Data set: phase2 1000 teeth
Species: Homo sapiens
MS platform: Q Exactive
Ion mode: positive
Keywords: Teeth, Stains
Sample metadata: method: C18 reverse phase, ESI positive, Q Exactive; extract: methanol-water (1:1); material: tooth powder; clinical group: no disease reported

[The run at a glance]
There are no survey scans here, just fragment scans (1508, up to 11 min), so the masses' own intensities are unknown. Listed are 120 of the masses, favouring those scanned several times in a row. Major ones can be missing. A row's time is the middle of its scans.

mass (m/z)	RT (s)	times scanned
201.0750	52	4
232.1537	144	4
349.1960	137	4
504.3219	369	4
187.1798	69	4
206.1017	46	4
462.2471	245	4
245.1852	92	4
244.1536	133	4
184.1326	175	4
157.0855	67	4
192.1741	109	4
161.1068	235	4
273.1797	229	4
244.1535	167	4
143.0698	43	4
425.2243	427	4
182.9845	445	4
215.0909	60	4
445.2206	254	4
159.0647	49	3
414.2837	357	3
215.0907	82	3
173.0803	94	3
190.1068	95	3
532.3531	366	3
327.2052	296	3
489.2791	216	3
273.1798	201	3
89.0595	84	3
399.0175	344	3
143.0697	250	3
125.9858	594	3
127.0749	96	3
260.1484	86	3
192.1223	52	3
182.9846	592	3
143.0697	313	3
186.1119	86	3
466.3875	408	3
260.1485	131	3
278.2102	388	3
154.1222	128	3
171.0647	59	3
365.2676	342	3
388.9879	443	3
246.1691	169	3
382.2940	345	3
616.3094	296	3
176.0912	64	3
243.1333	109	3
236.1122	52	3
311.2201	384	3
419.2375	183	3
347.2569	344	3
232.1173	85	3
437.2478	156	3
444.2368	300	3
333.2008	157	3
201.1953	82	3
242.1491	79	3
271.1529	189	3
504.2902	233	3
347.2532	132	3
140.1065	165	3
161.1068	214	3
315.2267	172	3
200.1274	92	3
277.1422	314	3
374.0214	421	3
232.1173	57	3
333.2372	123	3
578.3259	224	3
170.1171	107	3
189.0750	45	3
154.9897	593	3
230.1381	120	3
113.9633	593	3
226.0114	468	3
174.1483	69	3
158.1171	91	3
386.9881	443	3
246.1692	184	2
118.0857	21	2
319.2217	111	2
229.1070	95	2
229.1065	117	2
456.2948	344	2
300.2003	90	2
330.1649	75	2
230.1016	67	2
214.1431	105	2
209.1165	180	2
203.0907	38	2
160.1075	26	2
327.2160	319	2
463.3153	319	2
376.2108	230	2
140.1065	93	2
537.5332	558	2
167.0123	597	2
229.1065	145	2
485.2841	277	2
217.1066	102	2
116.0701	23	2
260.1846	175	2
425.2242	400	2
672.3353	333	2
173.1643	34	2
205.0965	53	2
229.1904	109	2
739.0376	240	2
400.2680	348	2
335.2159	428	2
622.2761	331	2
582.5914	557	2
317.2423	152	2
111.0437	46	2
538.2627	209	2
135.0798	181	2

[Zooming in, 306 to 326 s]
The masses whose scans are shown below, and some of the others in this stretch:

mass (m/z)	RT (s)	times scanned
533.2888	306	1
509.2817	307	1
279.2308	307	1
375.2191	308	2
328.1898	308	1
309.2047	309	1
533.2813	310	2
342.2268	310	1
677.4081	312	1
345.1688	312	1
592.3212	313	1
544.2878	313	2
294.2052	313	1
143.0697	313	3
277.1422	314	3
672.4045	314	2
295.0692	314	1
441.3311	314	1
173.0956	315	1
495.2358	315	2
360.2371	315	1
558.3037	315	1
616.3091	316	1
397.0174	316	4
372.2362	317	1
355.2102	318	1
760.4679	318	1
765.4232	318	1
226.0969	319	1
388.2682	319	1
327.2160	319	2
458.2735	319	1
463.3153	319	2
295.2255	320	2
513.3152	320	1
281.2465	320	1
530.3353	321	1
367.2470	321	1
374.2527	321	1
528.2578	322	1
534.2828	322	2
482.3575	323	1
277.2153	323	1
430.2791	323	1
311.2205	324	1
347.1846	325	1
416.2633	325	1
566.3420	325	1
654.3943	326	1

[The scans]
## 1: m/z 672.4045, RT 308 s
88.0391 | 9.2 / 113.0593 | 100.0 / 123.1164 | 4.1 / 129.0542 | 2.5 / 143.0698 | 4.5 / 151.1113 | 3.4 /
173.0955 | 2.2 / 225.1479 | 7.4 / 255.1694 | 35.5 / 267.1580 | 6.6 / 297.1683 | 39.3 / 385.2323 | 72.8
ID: Tentative composition C33H58N3O11+. Confidence 0.53.
Fragment ions:
88.0391 C3H6NO2+
113.0593 C6H9O2+
123.1164 C9H15+
143.0698 C7H11O3+
225.1479 C13H21O3+
255.1694 C13H23N2O3+
267.1580 C15H23O4+
297.1683 C16H25O5+
385.2323 C19H33N2O6+

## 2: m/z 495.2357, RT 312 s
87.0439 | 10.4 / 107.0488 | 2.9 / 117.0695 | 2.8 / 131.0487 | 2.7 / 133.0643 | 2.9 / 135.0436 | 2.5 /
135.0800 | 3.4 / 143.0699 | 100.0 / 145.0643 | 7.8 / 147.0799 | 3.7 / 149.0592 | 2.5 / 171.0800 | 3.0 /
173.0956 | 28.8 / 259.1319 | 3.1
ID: The ion is C29H35O7+. Confidence 1.00. Likely class: Benzene and substituted derivatives.
Fragment ions:
87.0439 C4H7O2+
143.0699 C7H11O3+
145.0643 C10H9O+
173.0956 C12H13O+

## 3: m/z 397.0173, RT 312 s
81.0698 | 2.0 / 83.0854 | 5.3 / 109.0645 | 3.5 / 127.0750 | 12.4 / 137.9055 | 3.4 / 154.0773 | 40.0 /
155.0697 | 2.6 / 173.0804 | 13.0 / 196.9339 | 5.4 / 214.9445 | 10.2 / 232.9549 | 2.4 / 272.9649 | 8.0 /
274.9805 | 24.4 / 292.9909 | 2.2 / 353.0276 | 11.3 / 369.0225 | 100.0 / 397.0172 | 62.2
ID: Precursor loses CO to 369.0225, CO2 to 353.0276. Low-mass fragments fit 173.0804 C8H13O4+, 127.0750 C7H11O2+, 83.0854 C6H11+.

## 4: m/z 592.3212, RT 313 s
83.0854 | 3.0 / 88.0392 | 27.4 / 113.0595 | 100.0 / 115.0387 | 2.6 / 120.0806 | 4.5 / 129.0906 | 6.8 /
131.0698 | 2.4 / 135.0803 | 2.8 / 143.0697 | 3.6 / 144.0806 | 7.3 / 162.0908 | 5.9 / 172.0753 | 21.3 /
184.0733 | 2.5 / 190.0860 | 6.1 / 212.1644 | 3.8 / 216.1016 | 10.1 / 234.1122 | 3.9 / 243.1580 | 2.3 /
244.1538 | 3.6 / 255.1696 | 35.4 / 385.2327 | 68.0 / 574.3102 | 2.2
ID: Ion C30H46N3O9+, likely [M+H]+ of C30H45N3O9; structure open. Confidence 0.80. Likely class: Carboxylic acids and derivatives.
Fragment ions:
88.0392 C3H6NO2+
113.0595 C6H9O2+
120.0806 C8H10N+
129.0906 C7H13O2+
144.0806 C10H10N+
162.0908 C10H12NO+
172.0753 C11H10NO+
190.0860 C11H12NO2+
216.1016 C13H14NO2+
255.1696 C13H23N2O3+
385.2327 C19H33N2O6+

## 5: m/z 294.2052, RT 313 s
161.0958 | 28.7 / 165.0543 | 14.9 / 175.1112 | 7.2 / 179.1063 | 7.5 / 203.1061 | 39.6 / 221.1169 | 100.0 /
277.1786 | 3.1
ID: The ion is C17H28NO3+. Confidence 1.00. Likely class: Benzene and substituted derivatives.
Fragment ions:
161.0958 C11H13O+
165.0543 C9H9O3+
175.1112 C12H15O+
179.1063 C11H15O2+
221.1169 C13H17O3+ (C4H11N lost)

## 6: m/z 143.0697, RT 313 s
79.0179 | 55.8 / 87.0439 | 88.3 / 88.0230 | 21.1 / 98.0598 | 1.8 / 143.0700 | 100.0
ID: The ion is C7H11O3+. May be an in-source fragment. Confidence 1.00.
Fragment ions:
79.0179 C5H3O+
87.0439 C4H7O2+ (C3H4O lost)
143.0700 precursor

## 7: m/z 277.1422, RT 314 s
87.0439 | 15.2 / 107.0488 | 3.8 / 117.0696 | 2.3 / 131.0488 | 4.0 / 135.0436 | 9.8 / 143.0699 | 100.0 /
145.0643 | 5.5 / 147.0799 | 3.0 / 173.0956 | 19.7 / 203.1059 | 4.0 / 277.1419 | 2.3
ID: Tentative composition C16H21O4+. Confidence 0.53.
Fragment ions:
87.0439 C4H7O2+
135.0436 C8H7O2+
143.0699 C7H11O3+
145.0643 C10H9O+
173.0956 C12H13O+
277.1419 precursor

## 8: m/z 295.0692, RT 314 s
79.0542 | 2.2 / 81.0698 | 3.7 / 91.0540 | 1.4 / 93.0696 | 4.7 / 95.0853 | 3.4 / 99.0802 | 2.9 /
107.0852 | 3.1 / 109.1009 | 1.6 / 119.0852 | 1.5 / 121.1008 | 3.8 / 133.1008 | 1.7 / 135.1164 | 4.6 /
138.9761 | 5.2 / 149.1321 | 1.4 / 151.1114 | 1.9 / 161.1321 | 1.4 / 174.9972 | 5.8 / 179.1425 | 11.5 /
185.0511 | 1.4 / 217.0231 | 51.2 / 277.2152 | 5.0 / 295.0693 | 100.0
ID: [M+H]+ of C18H15PS; probably Triphenylphosphine sulfide, S=P(c1ccccc1)(c1ccccc1)c1ccccc1 or a near isomer. Confidence 0.84. Likely class: Benzene and substituted derivatives.
Chance of each structure for C18H15PS [M+H]+:
0.44 Triphenylphosphine sulfide, S=P(c1ccccc1)(c1ccccc1)c1ccccc1
0.56 something else
Fragment ions:
138.9761 C6H4PS+
217.0231 C12H10PS+ (C6H6 lost)
295.0693 precursor

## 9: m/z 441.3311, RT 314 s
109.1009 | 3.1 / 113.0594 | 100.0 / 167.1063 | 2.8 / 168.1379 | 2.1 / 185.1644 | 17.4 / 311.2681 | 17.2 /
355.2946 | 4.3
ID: Tentative composition C24H45N2O5+. This ion alone may not settle the call. Confidence 0.87.
Fragment ions:
113.0594 C6H9O2+
185.1644 C10H21N2O+
311.2681 C18H35N2O2+
355.2946 C20H39N2O3+ (C4H6O2 lost)

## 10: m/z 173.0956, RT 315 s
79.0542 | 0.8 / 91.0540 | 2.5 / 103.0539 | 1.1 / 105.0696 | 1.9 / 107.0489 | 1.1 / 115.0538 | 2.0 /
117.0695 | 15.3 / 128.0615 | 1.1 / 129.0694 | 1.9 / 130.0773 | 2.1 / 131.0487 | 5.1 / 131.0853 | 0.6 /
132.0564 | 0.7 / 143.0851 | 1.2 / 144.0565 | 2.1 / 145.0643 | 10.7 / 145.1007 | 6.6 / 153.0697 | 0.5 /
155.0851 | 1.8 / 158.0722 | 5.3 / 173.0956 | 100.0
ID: The ion is C12H13O+. May be an in-source fragment. Confidence 1.00.
Fragment ions:
79.0542 C6H7+ (C6H6O lost)
91.0540 C7H7+ (C5H6O lost)
103.0539 C8H7+ (C4H6O lost)
105.0696 C8H9+ (C4H4O lost)
107.0489 C7H7O+ (C5H6 lost)
115.0538 C9H7+ (C3H6O lost)
117.0695 C9H9+ (C3H4O lost)
129.0694 C10H9+ (C2H4O lost)
130.0773 C10H10+•
131.0487 C9H7O+ (C3H6 lost)
131.0853 C10H11+ (C2H2O lost)
143.0851 C11H11+ (CH2O lost)
144.0565 C10H8O+•
145.0643 C10H9O+ (C2H4 lost)
145.1007 C11H13+ (CO lost)
155.0851 C12H11+ (H2O lost)
158.0722 C11H10O+•
173.0956 precursor

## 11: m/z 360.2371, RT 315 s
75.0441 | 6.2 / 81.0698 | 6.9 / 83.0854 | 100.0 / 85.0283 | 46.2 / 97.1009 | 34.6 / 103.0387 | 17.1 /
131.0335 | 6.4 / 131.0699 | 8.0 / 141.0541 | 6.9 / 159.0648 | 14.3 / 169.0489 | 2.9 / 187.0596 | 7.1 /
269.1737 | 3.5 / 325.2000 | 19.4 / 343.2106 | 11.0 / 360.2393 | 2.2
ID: Tentative composition C18H34NO6+. Confidence 0.64.
Fragment ions:
75.0441 C3H7O2+
81.0698 C6H9+
83.0854 C6H11+
85.0283 C4H5O2+
97.1009 C7H13+
103.0387 C4H7O3+
131.0335 C5H7O4+
131.0699 C6H11O3+
141.0541 C7H9O3+
159.0648 C7H11O4+
187.0596 C8H11O5+
325.2000 C18H29O5+ (H2O + NH3 lost)
343.2106 C18H31O6+ (NH3 lost)
360.2393 precursor

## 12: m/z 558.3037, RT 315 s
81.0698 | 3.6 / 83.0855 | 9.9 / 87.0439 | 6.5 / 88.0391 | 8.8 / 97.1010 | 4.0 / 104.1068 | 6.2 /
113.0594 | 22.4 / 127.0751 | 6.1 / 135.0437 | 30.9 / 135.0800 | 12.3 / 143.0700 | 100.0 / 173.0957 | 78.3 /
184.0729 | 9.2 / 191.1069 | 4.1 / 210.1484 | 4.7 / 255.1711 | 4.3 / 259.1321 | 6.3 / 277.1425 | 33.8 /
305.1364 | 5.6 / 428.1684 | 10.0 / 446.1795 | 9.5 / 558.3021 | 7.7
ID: Ion C31H44NO8+, likely [M+NH4]+ of C31H40O8; structure open. Confidence 0.93. Likely class: Benzene and substituted derivatives.
Chance of each structure for C31H40O8 [M+NH4]+:
0.16 C=C(C)C(=O)OCC(O)COc1ccc(C(C)(C)c2ccc(OCC(COC(=O)C(=C)C)OCC)cc2)cc1 (in silico)
0.07 C=C(C)C(=O)OCC(O)COc1c(C)cc(Cc2cc(C)c(OCC(O)COC(=O)C(=C)C)c(C)c2)cc1C
0.77 something else
Fragment ions:
83.0855 C6H11+
87.0439 C4H7O2+
97.1010 C7H13+
113.0594 C6H9O2+
127.0751 C7H11O2+
135.0437 C8H7O2+
135.0800 C9H11O+
143.0700 C7H11O3+
173.0957 C12H13O+
191.1069 C12H15O2+
210.1484 C12H20NO2+
259.1321 C16H19O3+
277.1425 C16H21O4+
428.1684 C23H26NO7+
446.1795 C23H28NO8+
558.3021 precursor

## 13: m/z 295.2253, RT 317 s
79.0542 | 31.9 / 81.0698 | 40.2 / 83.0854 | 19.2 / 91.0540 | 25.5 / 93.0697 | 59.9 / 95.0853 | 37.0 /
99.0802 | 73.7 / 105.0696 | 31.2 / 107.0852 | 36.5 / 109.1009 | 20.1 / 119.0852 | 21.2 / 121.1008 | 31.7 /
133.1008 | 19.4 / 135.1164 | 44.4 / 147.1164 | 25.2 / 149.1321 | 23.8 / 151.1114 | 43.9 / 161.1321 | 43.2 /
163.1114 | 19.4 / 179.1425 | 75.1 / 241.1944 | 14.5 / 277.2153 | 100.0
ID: Ion C18H31O3+, likely [M+H]+ of C18H30O3; structure open. Confidence 0.93.
Fragment ions:
79.0542 C6H7+
81.0698 C6H9+
83.0854 C6H11+
91.0540 C7H7+
93.0697 C7H9+
95.0853 C7H11+
99.0802 C6H11O+
105.0696 C8H9+
107.0852 C8H11+
109.1009 C8H13+
119.0852 C9H11+
121.1008 C9H13+
133.1008 C10H13+
135.1164 C10H15+
147.1164 C11H15+
149.1321 C11H17+
151.1114 C10H15O+
161.1321 C12H17+
163.1114 C11H15O+
179.1425 C12H19O+
241.1944 C18H25+ (3 H2O lost)
277.2153 C18H29O2+ (H2O lost)

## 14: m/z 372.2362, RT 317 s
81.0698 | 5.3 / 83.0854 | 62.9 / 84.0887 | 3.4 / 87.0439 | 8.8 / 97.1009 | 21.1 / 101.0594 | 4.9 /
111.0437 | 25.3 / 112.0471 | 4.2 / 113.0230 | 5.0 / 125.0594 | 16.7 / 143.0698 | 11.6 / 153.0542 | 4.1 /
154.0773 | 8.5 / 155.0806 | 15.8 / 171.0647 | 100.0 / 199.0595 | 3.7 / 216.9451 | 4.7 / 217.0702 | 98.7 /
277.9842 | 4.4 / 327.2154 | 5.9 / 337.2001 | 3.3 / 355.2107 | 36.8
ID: Tentative composition C19H34NO6+. Confidence 0.60.
Fragment ions:
81.0698 C6H9+
83.0854 C6H11+
87.0439 C4H7O2+
97.1009 C7H13+
101.0594 C5H9O2+
111.0437 C6H7O2+
113.0230 C5H5O3+
125.0594 C7H9O2+
143.0698 C7H11O3+
153.0542 C8H9O3+
171.0647 C8H11O4+
217.0702 C9H13O6+
327.2154 C18H31O5+ (CH3NO lost)
355.2107 C19H31O6+ (NH3 lost)

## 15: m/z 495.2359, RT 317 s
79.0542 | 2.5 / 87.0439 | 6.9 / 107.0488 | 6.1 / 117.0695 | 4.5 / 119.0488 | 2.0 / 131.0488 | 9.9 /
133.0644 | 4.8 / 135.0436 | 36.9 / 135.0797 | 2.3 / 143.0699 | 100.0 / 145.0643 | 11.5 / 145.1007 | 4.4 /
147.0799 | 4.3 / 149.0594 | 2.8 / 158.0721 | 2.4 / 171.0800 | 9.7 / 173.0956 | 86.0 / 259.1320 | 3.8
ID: The ion is C29H35O7+. Confidence 1.00. Likely class: Benzene and substituted derivatives.
Fragment ions:
87.0439 C4H7O2+
107.0488 C7H7O+
117.0695 C9H9+
131.0488 C9H7O+
133.0644 C9H9O+
135.0436 C8H7O2+
143.0699 C7H11O3+
145.0643 C10H9O+
145.1007 C11H13+
147.0799 C10H11O+
171.0800 C12H11O+
173.0956 C12H13O+

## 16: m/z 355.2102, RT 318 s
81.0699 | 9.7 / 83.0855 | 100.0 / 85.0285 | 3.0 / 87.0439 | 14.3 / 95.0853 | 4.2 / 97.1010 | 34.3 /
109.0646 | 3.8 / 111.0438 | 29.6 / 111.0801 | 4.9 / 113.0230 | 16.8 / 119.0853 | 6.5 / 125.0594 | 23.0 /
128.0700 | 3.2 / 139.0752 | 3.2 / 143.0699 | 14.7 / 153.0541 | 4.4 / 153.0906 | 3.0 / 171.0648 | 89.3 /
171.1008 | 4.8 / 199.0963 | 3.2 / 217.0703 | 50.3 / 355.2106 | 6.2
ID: Tentative composition C19H31O6+. Confidence 0.86.
Fragment ions:
81.0699 C6H9+
83.0855 C6H11+
87.0439 C4H7O2+
95.0853 C7H11+
97.1010 C7H13+
111.0438 C6H7O2+
111.0801 C7H11O+
113.0230 C5H5O3+
119.0853 C9H11+
125.0594 C7H9O2+
143.0699 C7H11O3+
153.0541 C8H9O3+
171.0648 C8H11O4+
171.1008 C9H15O3+
217.0703 C9H13O6+
355.2106 precursor

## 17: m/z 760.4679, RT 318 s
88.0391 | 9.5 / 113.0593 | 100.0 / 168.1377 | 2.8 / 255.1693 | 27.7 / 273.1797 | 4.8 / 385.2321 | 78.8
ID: Low-mass fragments fit 113.0593 C6H9O2+, 88.0391 C3H6NO2+.

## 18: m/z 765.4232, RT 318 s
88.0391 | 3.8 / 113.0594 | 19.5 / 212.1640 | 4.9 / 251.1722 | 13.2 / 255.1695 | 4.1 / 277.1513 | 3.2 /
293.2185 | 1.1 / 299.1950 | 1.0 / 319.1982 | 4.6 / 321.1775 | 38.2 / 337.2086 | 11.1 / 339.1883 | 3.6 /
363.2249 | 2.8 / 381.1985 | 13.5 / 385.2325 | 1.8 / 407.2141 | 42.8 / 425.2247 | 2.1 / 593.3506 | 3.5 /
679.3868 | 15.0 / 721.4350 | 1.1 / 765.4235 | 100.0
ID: Low-mass fragments fit 113.0594 C6H9O2+, 88.0391 C3H6NO2+.

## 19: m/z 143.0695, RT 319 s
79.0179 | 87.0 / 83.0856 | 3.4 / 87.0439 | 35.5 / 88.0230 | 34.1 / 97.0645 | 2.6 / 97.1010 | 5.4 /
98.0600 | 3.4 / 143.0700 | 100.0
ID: The ion is C7H11O3+. May be an in-source fragment. Confidence 1.00.
Fragment ions:
79.0179 C5H3O+
87.0439 C4H7O2+ (C3H4O lost)
143.0700 precursor

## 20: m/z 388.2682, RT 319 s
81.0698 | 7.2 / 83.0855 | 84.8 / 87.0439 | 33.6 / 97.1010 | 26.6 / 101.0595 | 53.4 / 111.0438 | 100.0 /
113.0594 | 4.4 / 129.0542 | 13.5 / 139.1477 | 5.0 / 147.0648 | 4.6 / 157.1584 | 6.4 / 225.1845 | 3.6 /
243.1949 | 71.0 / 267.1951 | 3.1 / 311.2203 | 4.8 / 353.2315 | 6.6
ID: The ion is C20H38NO6+. Confidence 0.93.
Fragment ions:
81.0698 C6H9+
83.0855 C6H11+
87.0439 C4H7O2+
97.1010 C7H13+
101.0595 C5H9O2+
111.0438 C6H7O2+
113.0594 C6H9O2+
129.0542 C6H9O3+
139.1477 C10H19+
147.0648 C6H11O4+
157.1584 C10H21O+
243.1949 C14H27O3+
311.2203 C18H31O4+ (C2H7NO2 lost)
353.2315 C20H33O5+ (H2O + NH3 lost)

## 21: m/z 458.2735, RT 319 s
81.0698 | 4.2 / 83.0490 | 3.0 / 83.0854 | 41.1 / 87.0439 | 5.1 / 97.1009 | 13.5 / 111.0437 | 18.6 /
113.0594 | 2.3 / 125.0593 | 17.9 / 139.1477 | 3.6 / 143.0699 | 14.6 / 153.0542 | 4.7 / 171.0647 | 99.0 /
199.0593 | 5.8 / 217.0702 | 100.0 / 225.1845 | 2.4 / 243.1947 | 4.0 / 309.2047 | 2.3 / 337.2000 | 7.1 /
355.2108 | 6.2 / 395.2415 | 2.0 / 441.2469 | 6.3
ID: Tentative composition C23H40NO8+. Confidence 0.78.
Fragment ions:
81.0698 C6H9+
83.0854 C6H11+
87.0439 C4H7O2+
97.1009 C7H13+
111.0437 C6H7O2+
125.0593 C7H9O2+
143.0699 C7H11O3+
153.0542 C8H9O3+
171.0647 C8H11O4+
199.0593 C9H11O5+
217.0702 C9H13O6+
337.2000 C19H29O5+
355.2108 C19H31O6+
441.2469 C23H37O8+ (NH3 lost)

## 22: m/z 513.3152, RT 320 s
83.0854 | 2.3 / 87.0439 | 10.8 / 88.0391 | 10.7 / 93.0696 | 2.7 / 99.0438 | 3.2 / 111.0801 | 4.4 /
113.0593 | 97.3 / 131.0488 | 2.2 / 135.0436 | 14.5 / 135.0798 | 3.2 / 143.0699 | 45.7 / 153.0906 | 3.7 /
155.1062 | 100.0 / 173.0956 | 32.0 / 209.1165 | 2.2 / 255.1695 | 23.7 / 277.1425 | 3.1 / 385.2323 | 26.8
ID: Tentative composition C26H45N2O8+. Confidence 0.51.
Fragment ions:
87.0439 C4H7O2+
88.0391 C3H6NO2+
111.0801 C7H11O+
113.0593 C6H9O2+
135.0436 C8H7O2+
143.0699 C7H11O3+
155.1062 C9H15O2+
173.0956 C12H13O+
255.1695 C13H23N2O3+
385.2323 C19H33N2O6+

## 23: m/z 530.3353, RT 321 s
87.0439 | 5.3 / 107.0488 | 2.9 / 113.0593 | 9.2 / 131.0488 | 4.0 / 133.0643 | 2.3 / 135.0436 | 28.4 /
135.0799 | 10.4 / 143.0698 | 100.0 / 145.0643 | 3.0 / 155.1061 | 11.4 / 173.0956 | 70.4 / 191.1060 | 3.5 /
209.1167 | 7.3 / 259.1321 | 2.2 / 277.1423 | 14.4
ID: Low-mass fragments fit 155.1061 C9H15O2+, 143.0698 C7H11O3+, 135.0799 C9H11O+, 113.0593 C6H9O2+, 87.0439 C4H7O2+.

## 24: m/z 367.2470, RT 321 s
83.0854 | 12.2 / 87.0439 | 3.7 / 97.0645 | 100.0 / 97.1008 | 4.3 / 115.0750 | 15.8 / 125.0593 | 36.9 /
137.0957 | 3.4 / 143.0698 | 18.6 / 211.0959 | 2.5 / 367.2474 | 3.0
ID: Tentative composition C21H35O5+. Confidence 0.73.
Fragment ions:
83.0854 C6H11+
97.0645 C6H9O+
97.1008 C7H13+
115.0750 C6H11O2+
125.0593 C7H9O2+
143.0698 C7H11O3+
367.2474 precursor

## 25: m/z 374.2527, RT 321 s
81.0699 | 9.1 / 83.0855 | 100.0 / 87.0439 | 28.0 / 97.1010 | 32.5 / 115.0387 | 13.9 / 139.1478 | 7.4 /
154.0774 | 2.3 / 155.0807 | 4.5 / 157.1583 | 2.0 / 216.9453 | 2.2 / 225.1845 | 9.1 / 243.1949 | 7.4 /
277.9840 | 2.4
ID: Formula candidates: C19H36NO6+ 0.82. If C19H36NO6+: fragment formulas: 243.1949 C14H27O3+, 225.1845 C14H25O2+, 139.1478 C10H19+, 115.0387 C5H7O3+, 97.1010 C7H13+, 87.0439 C4H7O2+, 83.0855 C6H11+, 81.0699 C6H9+.

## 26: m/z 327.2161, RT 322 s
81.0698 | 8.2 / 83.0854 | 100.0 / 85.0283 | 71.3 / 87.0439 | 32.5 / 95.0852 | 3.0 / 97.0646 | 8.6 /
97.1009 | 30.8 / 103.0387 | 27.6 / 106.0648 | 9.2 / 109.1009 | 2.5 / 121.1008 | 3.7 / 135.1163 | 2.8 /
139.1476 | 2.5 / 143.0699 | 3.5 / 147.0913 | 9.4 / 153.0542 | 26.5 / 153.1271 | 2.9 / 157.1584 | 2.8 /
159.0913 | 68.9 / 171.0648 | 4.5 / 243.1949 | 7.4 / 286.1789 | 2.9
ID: Low-mass fragments fit 159.0913 C10H11N2+, 153.0542 C8H9O3+, 147.0913 C9H11N2+, 106.0648 C7H8N+, 103.0387 C4H7O3+, 97.1009 C7H13+, 97.0646 C6H9O+, 87.0439 C4H7O2+, 85.0283 C4H5O2+, 83.0854 C6H11+, 81.0698 C6H9+. Possible markers: 159.0913 (tryptophan immonium).

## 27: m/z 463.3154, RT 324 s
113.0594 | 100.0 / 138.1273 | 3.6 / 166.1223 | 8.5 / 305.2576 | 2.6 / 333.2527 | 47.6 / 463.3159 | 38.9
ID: Ion C26H43N2O5+, likely [M+H]+ of C26H42N2O5; structure open. Confidence 0.73.
Fragment ions:
113.0594 C6H9O2+
166.1223 C10H16NO+
333.2527 C20H33N2O2+
463.3159 precursor

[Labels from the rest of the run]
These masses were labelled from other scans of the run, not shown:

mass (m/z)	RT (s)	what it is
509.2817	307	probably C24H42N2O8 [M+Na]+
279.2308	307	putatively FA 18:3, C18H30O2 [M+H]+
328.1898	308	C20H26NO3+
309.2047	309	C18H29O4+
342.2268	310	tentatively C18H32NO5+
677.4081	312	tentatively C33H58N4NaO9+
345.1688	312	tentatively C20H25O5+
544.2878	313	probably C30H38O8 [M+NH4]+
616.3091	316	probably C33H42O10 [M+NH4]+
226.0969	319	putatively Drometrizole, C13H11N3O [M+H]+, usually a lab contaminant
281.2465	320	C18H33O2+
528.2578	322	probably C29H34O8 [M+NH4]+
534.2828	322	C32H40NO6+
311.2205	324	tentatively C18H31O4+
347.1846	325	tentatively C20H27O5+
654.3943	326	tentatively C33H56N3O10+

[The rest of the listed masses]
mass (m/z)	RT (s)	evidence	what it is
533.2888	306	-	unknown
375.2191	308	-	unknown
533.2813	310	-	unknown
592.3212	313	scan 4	probably C30H45N3O9 [M+H]+
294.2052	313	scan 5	C17H28NO3+
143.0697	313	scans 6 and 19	C7H11O3+
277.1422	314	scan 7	tentatively C16H21O4+
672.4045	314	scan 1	tentatively C33H58N3O11+
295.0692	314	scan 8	likely Triphenylphosphine sulfide or an isomer, C18H15PS [M+H]+, usually a lab contaminant
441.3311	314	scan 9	tentatively C24H45N2O5+
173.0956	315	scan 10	C12H13O+
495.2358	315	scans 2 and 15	C29H35O7+
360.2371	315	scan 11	tentatively C18H34NO6+
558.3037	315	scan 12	probably C31H40O8 [M+NH4]+
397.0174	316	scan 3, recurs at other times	unknown (perhaps background, or a peak's tail)
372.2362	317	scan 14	tentatively C19H34NO6+
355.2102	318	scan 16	tentatively C19H31O6+
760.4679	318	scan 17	unknown
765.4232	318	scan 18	unknown
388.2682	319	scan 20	C20H38NO6+
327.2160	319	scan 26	unknown
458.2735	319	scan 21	tentatively C23H40NO8+
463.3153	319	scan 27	probably C26H42N2O5 [M+H]+
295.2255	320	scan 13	probably C18H30O3 [M+H]+
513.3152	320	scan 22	tentatively C26H45N2O8+
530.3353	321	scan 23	unknown
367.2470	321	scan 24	tentatively C21H35O5+
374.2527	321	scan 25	unknown
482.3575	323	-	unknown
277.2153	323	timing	probably [M+H-H2O]+ of the molecule that gives 295.2255 (C18H30O3)
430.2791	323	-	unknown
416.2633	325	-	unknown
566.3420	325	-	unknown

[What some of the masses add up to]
- At 320 s, 2 masses probably come from one molecule, C18H30O3: 295.2255 [M+H]+ and 277.2153 [M+H-H2O]+.